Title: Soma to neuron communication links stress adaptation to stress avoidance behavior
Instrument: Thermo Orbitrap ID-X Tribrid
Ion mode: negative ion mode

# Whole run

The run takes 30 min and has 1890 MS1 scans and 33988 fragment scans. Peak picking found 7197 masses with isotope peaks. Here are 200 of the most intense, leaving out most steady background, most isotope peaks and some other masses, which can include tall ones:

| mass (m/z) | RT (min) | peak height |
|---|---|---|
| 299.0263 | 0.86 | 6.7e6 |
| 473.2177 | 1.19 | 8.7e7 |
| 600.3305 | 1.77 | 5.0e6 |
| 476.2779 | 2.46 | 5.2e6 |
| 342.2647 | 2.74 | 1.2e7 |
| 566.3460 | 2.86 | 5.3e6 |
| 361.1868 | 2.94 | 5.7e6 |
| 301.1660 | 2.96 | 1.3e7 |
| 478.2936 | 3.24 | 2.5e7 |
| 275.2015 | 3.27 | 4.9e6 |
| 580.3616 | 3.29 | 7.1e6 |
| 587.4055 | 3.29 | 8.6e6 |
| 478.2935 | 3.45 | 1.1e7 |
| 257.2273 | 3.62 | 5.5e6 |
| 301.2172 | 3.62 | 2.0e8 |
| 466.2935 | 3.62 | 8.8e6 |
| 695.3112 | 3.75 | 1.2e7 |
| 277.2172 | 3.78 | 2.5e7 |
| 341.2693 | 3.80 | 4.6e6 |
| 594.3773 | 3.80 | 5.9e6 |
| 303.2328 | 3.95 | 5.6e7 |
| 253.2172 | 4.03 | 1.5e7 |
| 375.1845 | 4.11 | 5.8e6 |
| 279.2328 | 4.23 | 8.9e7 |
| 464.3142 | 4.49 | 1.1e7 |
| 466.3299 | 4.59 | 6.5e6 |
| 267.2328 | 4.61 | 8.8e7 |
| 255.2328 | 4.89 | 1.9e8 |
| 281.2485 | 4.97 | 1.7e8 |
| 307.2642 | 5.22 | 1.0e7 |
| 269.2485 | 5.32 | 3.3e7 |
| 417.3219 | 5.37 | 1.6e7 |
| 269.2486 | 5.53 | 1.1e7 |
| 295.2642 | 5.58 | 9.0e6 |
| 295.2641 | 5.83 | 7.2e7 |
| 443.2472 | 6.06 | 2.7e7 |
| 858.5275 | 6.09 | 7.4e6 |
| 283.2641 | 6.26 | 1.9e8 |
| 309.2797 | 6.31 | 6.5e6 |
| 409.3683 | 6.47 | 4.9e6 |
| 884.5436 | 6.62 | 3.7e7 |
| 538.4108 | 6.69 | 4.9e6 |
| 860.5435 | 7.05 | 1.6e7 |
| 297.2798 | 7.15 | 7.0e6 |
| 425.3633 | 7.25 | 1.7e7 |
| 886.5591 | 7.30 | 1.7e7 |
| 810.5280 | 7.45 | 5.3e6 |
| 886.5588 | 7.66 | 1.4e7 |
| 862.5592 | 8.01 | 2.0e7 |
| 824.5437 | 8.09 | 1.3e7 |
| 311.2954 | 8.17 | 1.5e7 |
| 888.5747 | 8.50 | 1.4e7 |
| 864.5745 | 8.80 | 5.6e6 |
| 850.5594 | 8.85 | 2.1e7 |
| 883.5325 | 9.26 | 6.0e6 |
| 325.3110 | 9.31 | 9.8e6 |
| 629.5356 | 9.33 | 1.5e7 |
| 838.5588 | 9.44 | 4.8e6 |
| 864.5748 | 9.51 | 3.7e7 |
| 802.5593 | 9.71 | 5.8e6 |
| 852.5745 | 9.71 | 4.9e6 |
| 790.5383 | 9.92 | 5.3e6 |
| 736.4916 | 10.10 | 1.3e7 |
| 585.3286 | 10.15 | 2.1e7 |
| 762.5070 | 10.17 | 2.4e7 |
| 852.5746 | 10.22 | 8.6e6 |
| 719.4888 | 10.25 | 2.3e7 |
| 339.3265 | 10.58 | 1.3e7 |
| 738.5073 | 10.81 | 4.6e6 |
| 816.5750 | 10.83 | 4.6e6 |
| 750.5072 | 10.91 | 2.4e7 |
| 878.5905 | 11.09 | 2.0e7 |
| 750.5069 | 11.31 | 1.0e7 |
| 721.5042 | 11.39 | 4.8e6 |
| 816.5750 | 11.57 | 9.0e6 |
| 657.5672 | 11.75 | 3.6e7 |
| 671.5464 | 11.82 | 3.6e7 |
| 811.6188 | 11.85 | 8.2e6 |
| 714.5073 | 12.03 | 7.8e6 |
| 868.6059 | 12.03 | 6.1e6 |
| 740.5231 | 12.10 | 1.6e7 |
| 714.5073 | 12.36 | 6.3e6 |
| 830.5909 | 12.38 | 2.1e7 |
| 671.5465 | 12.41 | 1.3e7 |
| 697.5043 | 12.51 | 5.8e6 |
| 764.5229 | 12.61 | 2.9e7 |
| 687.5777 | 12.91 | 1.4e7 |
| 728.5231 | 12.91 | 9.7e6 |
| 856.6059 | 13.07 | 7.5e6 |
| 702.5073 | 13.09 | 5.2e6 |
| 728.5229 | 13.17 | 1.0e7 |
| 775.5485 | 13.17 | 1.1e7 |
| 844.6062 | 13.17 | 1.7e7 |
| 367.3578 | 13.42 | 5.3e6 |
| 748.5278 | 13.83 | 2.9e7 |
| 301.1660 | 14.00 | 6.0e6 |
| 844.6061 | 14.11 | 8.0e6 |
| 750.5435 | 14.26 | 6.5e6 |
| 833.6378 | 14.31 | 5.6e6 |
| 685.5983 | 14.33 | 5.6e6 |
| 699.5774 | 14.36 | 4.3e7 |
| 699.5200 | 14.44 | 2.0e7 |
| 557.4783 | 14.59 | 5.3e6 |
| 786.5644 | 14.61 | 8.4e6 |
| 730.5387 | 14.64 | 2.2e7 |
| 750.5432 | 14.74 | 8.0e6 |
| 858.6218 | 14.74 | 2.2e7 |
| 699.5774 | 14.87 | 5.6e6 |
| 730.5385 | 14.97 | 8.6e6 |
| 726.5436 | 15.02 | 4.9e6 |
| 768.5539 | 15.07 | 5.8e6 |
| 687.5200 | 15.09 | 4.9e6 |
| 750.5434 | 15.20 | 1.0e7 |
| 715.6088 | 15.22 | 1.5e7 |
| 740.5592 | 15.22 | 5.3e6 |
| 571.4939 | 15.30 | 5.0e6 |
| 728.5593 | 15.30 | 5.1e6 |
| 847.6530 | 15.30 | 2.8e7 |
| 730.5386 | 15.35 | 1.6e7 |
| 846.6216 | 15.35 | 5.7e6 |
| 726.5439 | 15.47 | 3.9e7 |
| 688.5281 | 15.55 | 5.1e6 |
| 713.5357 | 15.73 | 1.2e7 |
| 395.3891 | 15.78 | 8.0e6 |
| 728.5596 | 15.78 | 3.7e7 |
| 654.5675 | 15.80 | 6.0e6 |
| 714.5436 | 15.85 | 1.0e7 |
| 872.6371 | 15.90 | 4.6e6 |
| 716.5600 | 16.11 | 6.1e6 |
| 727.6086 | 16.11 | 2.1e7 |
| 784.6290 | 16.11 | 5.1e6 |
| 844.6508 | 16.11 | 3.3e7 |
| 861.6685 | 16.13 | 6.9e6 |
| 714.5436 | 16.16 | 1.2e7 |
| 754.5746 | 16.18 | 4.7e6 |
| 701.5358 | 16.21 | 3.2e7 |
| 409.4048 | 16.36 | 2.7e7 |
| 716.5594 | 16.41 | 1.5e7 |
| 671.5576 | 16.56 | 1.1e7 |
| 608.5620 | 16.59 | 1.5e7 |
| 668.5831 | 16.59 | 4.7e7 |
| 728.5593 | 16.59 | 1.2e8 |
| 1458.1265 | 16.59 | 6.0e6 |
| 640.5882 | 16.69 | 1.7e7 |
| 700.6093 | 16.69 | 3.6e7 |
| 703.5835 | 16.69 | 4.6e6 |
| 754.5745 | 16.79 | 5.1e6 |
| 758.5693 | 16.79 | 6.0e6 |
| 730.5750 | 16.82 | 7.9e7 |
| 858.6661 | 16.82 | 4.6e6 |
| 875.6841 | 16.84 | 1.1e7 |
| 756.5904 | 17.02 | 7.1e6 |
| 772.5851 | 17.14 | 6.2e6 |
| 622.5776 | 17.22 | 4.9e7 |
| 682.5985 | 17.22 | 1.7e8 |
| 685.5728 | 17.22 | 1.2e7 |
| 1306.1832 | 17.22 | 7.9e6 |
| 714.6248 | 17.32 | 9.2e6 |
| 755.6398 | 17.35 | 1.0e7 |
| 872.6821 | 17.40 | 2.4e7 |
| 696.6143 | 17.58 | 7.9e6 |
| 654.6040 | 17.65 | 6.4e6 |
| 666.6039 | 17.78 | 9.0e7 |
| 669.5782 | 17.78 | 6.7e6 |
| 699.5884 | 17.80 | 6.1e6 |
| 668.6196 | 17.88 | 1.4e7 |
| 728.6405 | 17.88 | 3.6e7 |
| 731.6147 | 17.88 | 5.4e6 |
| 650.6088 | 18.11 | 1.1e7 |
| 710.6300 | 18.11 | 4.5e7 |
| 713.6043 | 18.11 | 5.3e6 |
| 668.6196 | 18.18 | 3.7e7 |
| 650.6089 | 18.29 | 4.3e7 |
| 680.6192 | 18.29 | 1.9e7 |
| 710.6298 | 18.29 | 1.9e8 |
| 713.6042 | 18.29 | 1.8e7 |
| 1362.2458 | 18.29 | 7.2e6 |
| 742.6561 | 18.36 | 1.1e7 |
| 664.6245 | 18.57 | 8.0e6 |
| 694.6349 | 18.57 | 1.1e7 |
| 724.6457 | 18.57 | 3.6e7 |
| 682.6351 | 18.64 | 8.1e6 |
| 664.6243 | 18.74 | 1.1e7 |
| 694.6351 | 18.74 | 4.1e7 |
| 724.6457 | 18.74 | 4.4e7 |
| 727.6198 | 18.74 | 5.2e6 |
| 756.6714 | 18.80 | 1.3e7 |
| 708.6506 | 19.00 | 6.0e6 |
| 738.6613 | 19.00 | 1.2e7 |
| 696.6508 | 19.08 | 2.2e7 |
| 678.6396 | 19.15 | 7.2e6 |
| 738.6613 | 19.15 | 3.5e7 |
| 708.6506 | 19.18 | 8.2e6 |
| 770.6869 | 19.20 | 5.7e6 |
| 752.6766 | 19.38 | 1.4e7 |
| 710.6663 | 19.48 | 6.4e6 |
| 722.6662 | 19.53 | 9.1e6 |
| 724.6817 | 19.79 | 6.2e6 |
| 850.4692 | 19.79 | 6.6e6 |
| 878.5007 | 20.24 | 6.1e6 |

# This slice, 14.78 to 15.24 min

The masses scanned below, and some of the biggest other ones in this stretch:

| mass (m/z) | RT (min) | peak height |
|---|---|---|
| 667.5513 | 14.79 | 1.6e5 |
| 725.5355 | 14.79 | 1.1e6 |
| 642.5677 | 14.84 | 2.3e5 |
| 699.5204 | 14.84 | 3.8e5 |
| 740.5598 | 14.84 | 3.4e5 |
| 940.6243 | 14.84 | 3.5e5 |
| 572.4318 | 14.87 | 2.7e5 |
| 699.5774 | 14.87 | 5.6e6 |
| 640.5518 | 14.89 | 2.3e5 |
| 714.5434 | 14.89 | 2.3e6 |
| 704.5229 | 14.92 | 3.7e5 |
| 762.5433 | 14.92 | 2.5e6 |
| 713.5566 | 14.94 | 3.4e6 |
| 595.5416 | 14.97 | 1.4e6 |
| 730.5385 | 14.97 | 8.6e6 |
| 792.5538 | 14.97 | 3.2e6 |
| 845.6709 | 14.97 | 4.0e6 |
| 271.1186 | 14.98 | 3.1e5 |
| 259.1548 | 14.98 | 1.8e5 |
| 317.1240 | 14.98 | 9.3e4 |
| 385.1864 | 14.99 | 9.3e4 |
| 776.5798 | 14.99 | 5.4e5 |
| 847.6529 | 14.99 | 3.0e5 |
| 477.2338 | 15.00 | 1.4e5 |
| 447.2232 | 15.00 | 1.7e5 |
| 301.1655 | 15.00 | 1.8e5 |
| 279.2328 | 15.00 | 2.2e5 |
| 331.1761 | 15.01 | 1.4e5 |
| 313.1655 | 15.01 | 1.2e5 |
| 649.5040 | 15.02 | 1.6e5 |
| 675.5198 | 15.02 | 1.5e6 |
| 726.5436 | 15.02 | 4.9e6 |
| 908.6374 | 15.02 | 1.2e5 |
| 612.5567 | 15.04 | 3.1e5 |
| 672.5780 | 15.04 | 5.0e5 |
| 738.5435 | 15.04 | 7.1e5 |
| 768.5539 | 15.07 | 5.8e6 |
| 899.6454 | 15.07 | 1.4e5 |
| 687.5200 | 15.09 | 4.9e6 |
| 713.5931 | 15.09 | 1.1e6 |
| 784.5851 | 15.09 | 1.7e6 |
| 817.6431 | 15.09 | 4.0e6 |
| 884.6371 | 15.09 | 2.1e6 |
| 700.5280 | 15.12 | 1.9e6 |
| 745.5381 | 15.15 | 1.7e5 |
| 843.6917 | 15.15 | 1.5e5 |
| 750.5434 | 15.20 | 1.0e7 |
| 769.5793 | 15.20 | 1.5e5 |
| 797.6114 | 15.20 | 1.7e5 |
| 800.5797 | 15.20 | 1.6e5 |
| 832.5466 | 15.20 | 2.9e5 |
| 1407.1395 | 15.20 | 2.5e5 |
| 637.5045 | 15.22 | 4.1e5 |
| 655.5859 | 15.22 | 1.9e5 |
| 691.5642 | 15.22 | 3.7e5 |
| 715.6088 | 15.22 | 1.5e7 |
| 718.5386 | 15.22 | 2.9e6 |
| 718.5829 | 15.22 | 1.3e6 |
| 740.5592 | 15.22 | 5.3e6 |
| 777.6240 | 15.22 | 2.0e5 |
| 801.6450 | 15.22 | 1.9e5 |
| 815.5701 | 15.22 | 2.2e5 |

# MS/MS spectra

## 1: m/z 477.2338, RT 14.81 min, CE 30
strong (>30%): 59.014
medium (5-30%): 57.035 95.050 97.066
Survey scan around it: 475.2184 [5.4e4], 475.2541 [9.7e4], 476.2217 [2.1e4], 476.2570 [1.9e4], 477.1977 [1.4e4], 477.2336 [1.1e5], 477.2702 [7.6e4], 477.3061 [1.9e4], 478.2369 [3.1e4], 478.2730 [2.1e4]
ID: Ion formula C22H37O11-; adduct and structure open. This scan alone may not settle the call. The spectrum may be mixed.
Peak formulas, by exact mass: 97.066 = C6H9O-; 95.050 = C6H7O-; 59.014 = C2H3O2-; 57.035 = C3H5O-

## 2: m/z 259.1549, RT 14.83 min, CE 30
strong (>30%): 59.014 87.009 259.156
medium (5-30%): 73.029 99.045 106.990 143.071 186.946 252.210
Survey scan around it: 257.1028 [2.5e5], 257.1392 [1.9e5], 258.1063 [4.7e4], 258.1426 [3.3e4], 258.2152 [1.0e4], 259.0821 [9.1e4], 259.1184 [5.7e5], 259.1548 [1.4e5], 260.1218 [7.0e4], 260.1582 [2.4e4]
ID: Ion formula C13H23O5-; adduct and structure open.
Peak formulas, by exact mass: 259.156 = C13H23O5- (precursor); 143.071 = C7H11O3- (loss of C6H12O2); 99.045 = C5H7O2- (loss of C8H16O3); 87.009 = C3H3O3- (loss of C10H20O2); 73.029 = C3H5O2- (loss of C10H18O3); 59.014 = C2H3O2-

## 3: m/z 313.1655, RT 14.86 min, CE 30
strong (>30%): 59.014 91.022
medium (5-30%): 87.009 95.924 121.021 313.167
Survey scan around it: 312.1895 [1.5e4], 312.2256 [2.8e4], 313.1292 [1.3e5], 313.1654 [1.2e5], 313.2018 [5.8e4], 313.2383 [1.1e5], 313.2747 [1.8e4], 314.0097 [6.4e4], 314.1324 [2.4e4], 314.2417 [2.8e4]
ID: Tentative composition C16H25O6-. This scan alone may not settle the call. The spectrum may be mixed.
Peak formulas, by exact mass: 313.167 = C16H25O6- (precursor); 87.009 = C3H3O3-; 59.014 = C2H3O2-

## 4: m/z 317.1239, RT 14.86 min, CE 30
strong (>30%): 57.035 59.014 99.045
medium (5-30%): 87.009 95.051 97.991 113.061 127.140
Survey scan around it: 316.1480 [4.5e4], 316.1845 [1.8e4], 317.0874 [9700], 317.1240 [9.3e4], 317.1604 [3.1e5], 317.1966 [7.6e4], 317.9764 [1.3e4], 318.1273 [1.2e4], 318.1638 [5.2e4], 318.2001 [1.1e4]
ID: Tentative composition C14H21O8-. The spectrum may be mixed.
Peak formulas, by exact mass: 113.061 = C6H9O2-; 99.045 = C5H7O2-; 95.051 = C6H7O-; 87.009 = C3H3O3-; 59.014 = C2H3O2-; 57.035 = C3H5O-

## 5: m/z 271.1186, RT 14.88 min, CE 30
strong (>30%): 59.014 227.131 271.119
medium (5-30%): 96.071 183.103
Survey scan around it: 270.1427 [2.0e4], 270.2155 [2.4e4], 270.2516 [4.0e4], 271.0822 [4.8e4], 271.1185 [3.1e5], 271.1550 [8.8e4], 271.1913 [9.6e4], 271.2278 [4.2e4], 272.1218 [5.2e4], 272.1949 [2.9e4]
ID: Ion formula C13H19O6-; adduct and structure open. This scan alone may not settle the call.
Peak formulas, by exact mass: 271.119 = C13H19O6- (precursor); 183.103 = C10H15O3- (loss of C3H4O3); 59.014 = C2H3O2-

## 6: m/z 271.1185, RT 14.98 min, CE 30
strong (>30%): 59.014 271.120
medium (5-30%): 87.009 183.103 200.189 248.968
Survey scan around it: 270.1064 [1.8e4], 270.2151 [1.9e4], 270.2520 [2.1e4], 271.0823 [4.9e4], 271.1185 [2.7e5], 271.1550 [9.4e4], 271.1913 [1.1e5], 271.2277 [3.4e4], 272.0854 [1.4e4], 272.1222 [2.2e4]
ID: Tentative composition C13H19O6-. The spectrum may be mixed.
Peak formulas, by exact mass: 271.120 = C13H19O6- (precursor); 183.103 = C10H15O3- (loss of C3H4O3); 87.009 = C3H3O3- (loss of C10H16O3); 59.014 = C2H3O2-

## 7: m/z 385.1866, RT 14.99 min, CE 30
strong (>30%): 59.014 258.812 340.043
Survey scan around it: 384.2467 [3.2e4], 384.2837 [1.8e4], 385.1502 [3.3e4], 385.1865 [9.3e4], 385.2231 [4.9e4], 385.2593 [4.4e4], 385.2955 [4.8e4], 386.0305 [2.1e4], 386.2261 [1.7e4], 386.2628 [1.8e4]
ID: Tentative composition C19H29O8-. This scan alone may not settle the call. The spectrum may be mixed.
Peak formulas, by exact mass: 59.014 = C2H3O2-

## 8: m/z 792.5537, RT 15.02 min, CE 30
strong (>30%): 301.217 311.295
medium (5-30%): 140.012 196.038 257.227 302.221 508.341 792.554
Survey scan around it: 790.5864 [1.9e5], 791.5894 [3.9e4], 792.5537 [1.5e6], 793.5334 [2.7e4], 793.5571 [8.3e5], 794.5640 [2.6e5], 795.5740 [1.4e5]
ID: Level 3: PE 20:0_20:5 | C45H80NO8P | [M-H]-. Chain lengths come from the fragments; sn-positions and double-bond positions are open.
Peak formulas, by exact mass: 792.554 = C45H79NO8P- (precursor); 508.341 = C25H51NO7P-; 311.295 = C20H39O2-; 301.217 = C20H29O2-; 257.227 = C19H29-; 196.038 = C5H11NO5P-; 140.012 = C2H7NO4P-

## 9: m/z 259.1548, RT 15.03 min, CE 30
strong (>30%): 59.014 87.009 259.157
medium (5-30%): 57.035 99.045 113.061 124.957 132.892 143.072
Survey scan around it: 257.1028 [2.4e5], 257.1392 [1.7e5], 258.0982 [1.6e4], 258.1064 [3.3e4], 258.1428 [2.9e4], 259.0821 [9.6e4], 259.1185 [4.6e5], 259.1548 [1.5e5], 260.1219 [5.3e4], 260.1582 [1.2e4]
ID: Ion formula C13H23O5-; adduct and structure open.
Peak formulas, by exact mass: 259.157 = C13H23O5- (precursor); 143.072 = C7H11O3- (loss of C6H12O2); 113.061 = C6H9O2- (loss of C7H14O3); 99.045 = C5H7O2- (loss of C8H16O3); 87.009 = C3H3O3- (loss of C10H20O2); 59.014 = C2H3O2-; 57.035 = C3H5O-

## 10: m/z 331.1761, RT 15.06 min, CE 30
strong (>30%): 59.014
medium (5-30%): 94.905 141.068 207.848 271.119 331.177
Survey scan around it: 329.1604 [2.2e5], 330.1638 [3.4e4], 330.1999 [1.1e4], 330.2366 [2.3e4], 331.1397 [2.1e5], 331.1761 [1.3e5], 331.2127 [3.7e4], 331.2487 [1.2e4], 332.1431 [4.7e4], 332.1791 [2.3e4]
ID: Tentative composition C16H27O7-. The spectrum may be mixed.
Peak formulas, by exact mass: 331.177 = C16H27O7- (precursor); 271.119 = C13H19O6- (loss of C3H8O); 59.014 = C2H3O2-

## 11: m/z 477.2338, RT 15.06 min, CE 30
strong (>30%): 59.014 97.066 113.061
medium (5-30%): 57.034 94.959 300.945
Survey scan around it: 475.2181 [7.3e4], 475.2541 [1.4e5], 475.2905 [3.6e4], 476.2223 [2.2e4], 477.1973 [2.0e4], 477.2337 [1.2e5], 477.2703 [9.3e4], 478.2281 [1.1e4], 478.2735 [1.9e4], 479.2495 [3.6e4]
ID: Tentative composition C22H37O11-.
Peak formulas, by exact mass: 113.061 = C6H9O2-; 97.066 = C6H9O-; 59.014 = C2H3O2-; 57.034 = C3H5O-

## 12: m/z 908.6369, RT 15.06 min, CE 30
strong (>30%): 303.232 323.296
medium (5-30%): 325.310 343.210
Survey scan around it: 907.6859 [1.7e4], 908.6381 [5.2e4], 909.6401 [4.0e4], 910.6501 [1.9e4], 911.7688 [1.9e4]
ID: Tentative composition C51H91NO10P-. Class: Glycerophospholipids.
Peak formulas, by exact mass: 323.296 = C21H39O2-; 303.232 = C20H31O2-

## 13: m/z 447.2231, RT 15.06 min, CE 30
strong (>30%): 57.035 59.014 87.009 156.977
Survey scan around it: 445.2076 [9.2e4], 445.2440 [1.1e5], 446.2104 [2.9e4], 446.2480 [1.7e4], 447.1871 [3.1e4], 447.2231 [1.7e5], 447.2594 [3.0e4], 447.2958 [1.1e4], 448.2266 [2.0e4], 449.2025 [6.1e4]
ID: Ion formula C21H35O10-; adduct and structure open.
Peak formulas, by exact mass: 87.009 = C3H3O3-; 59.014 = C2H3O2-; 57.035 = C3H5O-

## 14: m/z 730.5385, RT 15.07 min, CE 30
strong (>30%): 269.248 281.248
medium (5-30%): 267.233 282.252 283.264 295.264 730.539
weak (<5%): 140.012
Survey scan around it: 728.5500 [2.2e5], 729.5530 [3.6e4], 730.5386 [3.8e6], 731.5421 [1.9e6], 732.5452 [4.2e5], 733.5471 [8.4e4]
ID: Level 3: PE 17:0_18:1 | C40H78NO8P | [M-H]-.
Peak formulas, by exact mass: 730.539 = C40H77NO8P- (precursor); 295.264 = C19H35O2-; 283.264 = C18H35O2-; 281.248 = C18H33O2-; 269.248 = C17H33O2-; 267.233 = C17H31O2-; 140.012 = C2H7NO4P-

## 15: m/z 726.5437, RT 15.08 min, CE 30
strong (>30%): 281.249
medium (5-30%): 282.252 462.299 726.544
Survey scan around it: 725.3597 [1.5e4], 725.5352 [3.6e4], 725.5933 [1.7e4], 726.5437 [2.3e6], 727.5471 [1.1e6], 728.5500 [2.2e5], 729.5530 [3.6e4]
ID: [M-H]- of PE O-36:3, C41H78NO7P.
Peak formulas, by exact mass: 726.544 = C41H77NO7P- (precursor); 462.299 = C23H45NO6P-; 281.249 = C18H33O2-

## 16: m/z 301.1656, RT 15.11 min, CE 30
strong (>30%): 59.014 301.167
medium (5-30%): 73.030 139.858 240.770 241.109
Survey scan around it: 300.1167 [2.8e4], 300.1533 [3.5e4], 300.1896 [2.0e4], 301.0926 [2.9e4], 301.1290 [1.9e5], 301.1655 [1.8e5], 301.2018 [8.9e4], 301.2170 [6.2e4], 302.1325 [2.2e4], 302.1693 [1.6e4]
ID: Tentative composition C15H25O6-. The spectrum may be mixed.
Peak formulas, by exact mass: 301.167 = C15H25O6- (precursor); 241.109 = C12H17O5- (loss of C3H8O); 73.030 = C3H5O2-; 59.014 = C2H3O2-

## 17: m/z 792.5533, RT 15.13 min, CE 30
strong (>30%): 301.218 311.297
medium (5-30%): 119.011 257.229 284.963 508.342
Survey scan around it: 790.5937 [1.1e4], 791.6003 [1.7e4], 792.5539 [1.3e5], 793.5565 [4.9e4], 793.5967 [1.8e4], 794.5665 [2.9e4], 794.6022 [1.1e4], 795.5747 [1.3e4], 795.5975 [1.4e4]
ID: Ion formula C45H79NO8P-; adduct and structure open.

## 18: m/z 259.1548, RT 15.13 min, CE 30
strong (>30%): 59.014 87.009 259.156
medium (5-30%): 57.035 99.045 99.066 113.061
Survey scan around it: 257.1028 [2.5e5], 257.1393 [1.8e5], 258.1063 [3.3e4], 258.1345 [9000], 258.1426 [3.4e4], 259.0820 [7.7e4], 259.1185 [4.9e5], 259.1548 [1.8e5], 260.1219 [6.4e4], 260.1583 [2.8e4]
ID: Ion formula C13H23O5-; adduct and structure open.
Peak formulas, by exact mass: 259.156 = C13H23O5- (precursor); 113.061 = C6H9O2- (loss of C7H14O3); 99.045 = C5H7O2- (loss of C8H16O3); 87.009 = C3H3O3- (loss of C10H20O2); 59.014 = C2H3O2-; 57.035 = C3H5O-

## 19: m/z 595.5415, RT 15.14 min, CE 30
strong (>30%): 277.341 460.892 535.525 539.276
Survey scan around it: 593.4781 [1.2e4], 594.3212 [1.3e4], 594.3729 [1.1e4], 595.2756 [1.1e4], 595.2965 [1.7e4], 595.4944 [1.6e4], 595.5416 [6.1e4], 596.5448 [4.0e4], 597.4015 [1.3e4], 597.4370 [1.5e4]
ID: Ion formula C36H71N2O4-; adduct and structure open. This scan alone may not settle the call. Some main peaks are unassigned, so the spectrum may be mixed.

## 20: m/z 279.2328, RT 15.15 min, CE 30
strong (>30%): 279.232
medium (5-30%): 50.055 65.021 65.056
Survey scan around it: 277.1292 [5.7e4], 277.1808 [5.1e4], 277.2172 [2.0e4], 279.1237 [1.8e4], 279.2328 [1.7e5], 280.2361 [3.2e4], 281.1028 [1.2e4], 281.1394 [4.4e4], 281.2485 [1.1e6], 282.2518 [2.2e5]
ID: Ion formula C18H31O2-; adduct and structure open. Possibly formed in the source.

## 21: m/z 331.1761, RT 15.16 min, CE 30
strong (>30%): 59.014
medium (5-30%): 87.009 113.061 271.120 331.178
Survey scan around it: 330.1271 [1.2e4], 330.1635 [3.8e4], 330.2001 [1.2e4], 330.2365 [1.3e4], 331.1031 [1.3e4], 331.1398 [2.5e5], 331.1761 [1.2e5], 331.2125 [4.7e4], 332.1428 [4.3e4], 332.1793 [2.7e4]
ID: Ion formula C16H27O7-; adduct and structure open.
Peak formulas, by exact mass: 331.178 = C16H27O7- (precursor); 113.061 = C6H9O2-; 87.009 = C3H3O3-; 59.014 = C2H3O2-

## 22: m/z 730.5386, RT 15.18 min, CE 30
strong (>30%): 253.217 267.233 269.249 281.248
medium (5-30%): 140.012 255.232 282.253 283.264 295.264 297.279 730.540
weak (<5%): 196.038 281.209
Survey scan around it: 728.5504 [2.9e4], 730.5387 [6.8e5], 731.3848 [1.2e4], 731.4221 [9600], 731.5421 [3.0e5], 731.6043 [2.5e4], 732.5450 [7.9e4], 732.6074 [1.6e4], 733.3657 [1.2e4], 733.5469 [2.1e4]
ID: Fragments are those of a phosphatidylethanolamine. Mass fits PE 35:1, C40H78NO8P, as [M-H]-.
Peak formulas, by exact mass: 730.540 = C40H77NO8P- (precursor); 295.264 = C19H35O2-; 283.264 = C18H35O2-; 281.248 = C18H33O2-; 269.249 = C17H33O2-; 267.233 = C17H31O2-; 255.232 = C16H31O2-; 253.217 = C16H29O2-; 196.038 = C5H11NO5P-; 140.012 = C2H7NO4P-

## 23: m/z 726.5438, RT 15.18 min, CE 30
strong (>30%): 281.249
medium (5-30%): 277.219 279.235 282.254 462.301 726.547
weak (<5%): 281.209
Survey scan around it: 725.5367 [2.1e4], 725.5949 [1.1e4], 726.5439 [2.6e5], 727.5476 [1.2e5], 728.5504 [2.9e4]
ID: [M-H]- of PE O-36:3, C41H78NO7P.
Peak formulas, by exact mass: 726.547 = C41H77NO7P- (precursor); 281.249 = C18H33O2-

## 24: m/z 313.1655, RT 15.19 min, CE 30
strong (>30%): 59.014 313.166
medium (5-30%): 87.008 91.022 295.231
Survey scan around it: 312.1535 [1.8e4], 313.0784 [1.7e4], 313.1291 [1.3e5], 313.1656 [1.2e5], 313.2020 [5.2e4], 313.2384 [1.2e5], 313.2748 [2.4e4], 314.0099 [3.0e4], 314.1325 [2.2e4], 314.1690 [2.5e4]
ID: Tentative composition C16H25O6-. This scan alone may not settle the call. The spectrum may be mixed.
Peak formulas, by exact mass: 313.166 = C16H25O6- (precursor); 87.008 = C3H3O3-; 59.014 = C2H3O2-

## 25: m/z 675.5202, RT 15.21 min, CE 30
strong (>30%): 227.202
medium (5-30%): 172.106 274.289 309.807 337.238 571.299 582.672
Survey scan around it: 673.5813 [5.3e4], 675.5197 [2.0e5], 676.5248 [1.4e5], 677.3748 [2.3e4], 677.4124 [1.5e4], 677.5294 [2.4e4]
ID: Tentative composition C41H71O7-.
Peak formulas, by exact mass: 337.238 = C20H33O4-; 227.202 = C14H27O2-

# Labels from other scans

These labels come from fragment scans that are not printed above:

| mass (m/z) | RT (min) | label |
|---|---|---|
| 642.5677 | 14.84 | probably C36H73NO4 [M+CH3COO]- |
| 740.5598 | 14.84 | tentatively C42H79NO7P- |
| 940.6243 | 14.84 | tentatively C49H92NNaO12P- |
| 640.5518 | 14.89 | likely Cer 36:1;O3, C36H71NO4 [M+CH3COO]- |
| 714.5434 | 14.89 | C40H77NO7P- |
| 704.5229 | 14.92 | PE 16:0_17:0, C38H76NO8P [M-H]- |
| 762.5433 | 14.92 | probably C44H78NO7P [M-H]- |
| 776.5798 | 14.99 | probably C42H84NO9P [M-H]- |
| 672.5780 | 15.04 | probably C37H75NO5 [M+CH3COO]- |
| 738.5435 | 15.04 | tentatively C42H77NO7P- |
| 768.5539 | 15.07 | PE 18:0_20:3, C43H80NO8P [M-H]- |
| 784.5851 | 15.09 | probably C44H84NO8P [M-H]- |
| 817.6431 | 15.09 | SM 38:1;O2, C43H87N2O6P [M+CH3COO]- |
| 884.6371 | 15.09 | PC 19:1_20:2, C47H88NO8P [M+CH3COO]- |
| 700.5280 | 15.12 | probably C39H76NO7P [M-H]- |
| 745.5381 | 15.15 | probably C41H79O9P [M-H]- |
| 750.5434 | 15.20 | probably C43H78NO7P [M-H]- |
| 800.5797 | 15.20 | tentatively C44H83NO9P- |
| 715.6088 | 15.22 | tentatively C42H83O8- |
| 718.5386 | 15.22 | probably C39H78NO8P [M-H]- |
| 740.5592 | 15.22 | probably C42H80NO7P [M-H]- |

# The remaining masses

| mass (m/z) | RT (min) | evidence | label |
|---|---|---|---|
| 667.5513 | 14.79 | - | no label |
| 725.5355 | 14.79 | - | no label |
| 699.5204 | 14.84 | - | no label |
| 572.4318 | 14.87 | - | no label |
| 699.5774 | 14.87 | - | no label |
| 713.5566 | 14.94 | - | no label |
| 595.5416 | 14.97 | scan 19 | probably C36H71N2O4- (the spectrum may be mixed) |
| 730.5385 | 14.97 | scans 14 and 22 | PE 17:0_18:1, C40H78NO8P [M-H]- |
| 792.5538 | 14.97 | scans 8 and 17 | PE 20:0_20:5, C45H80NO8P [M-H]- |
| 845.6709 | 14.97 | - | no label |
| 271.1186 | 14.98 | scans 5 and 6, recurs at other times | probably C13H19O6- (perhaps background, or a peak's tail) |
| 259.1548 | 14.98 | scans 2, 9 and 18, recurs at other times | C13H23O5- (perhaps background, or a peak's tail) |
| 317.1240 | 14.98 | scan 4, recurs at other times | tentatively C14H21O8- (the spectrum may be mixed) (perhaps background, or a peak's tail) |
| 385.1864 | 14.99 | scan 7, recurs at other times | tentatively C19H29O8- (the spectrum may be mixed) (perhaps background, or a peak's tail) |
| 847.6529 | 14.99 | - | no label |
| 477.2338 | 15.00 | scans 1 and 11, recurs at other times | probably C22H37O11- (the spectrum may be mixed) (perhaps background, or a peak's tail) |
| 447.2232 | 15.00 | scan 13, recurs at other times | C21H35O10- (perhaps background, or a peak's tail) |
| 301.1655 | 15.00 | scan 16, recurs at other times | tentatively C15H25O6- (the spectrum may be mixed) (perhaps background, or a peak's tail) |
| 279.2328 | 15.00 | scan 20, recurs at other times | probably C18H31O2- (perhaps background, or a peak's tail) |
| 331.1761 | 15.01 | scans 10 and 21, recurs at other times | tentatively C16H27O7- (the spectrum may be mixed) (perhaps background, or a peak's tail) |
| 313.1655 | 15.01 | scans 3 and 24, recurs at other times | tentatively C16H25O6- (the spectrum may be mixed) (perhaps background, or a peak's tail) |
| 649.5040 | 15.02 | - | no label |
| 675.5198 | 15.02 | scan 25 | tentatively C41H71O7- |
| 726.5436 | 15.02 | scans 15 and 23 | PE O-36:3, C41H78NO7P [M-H]- |
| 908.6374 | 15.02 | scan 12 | tentatively C51H91NO10P- |
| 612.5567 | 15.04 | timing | probably [M-H]- of the molecule that gives 672.5780 (C37H75NO5) |
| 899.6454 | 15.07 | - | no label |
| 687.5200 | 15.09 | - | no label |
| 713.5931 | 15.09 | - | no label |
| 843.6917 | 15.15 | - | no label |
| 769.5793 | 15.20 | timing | probably [M+CF3COO]- of the molecule that gives 715.6088 (tentatively C40H80O6) |
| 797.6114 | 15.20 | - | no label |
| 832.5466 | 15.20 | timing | probably [M-H+CH3COONa]- of the molecule that gives 750.5434 (C43H78NO7P) |
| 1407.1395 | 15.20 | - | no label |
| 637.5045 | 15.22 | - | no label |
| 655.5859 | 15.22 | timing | probably [M-H]- of the molecule that gives 715.6088 (tentatively C40H80O6) |
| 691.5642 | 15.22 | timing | probably [M+Cl]- of the molecule that gives 715.6088 (tentatively C40H80O6) |
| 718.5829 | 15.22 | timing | probably [M+NO3]- of the molecule that gives 715.6088 (tentatively C40H80O6) |
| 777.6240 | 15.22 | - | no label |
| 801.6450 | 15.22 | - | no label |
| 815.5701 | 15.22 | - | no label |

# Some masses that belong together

- At 15.04 min, 2 masses probably come from one molecule, C37H75NO5: 672.5780 [M+CH3COO]- and 612.5567 [M-H]-.
- At 15.20 min, 2 masses probably come from one molecule, C43H78NO7P: 750.5434 [M-H]- and 832.5466 [M-H+CH3COONa]-.
- At 15.22 min, 5 masses probably come from one molecule, C40H80O6: 715.6088 [M+CH3COO]-, 655.5859 [M-H]-, 691.5642 [M+Cl]-, 718.5829 [M+NO3]- and 769.5793 [M+CF3COO]-.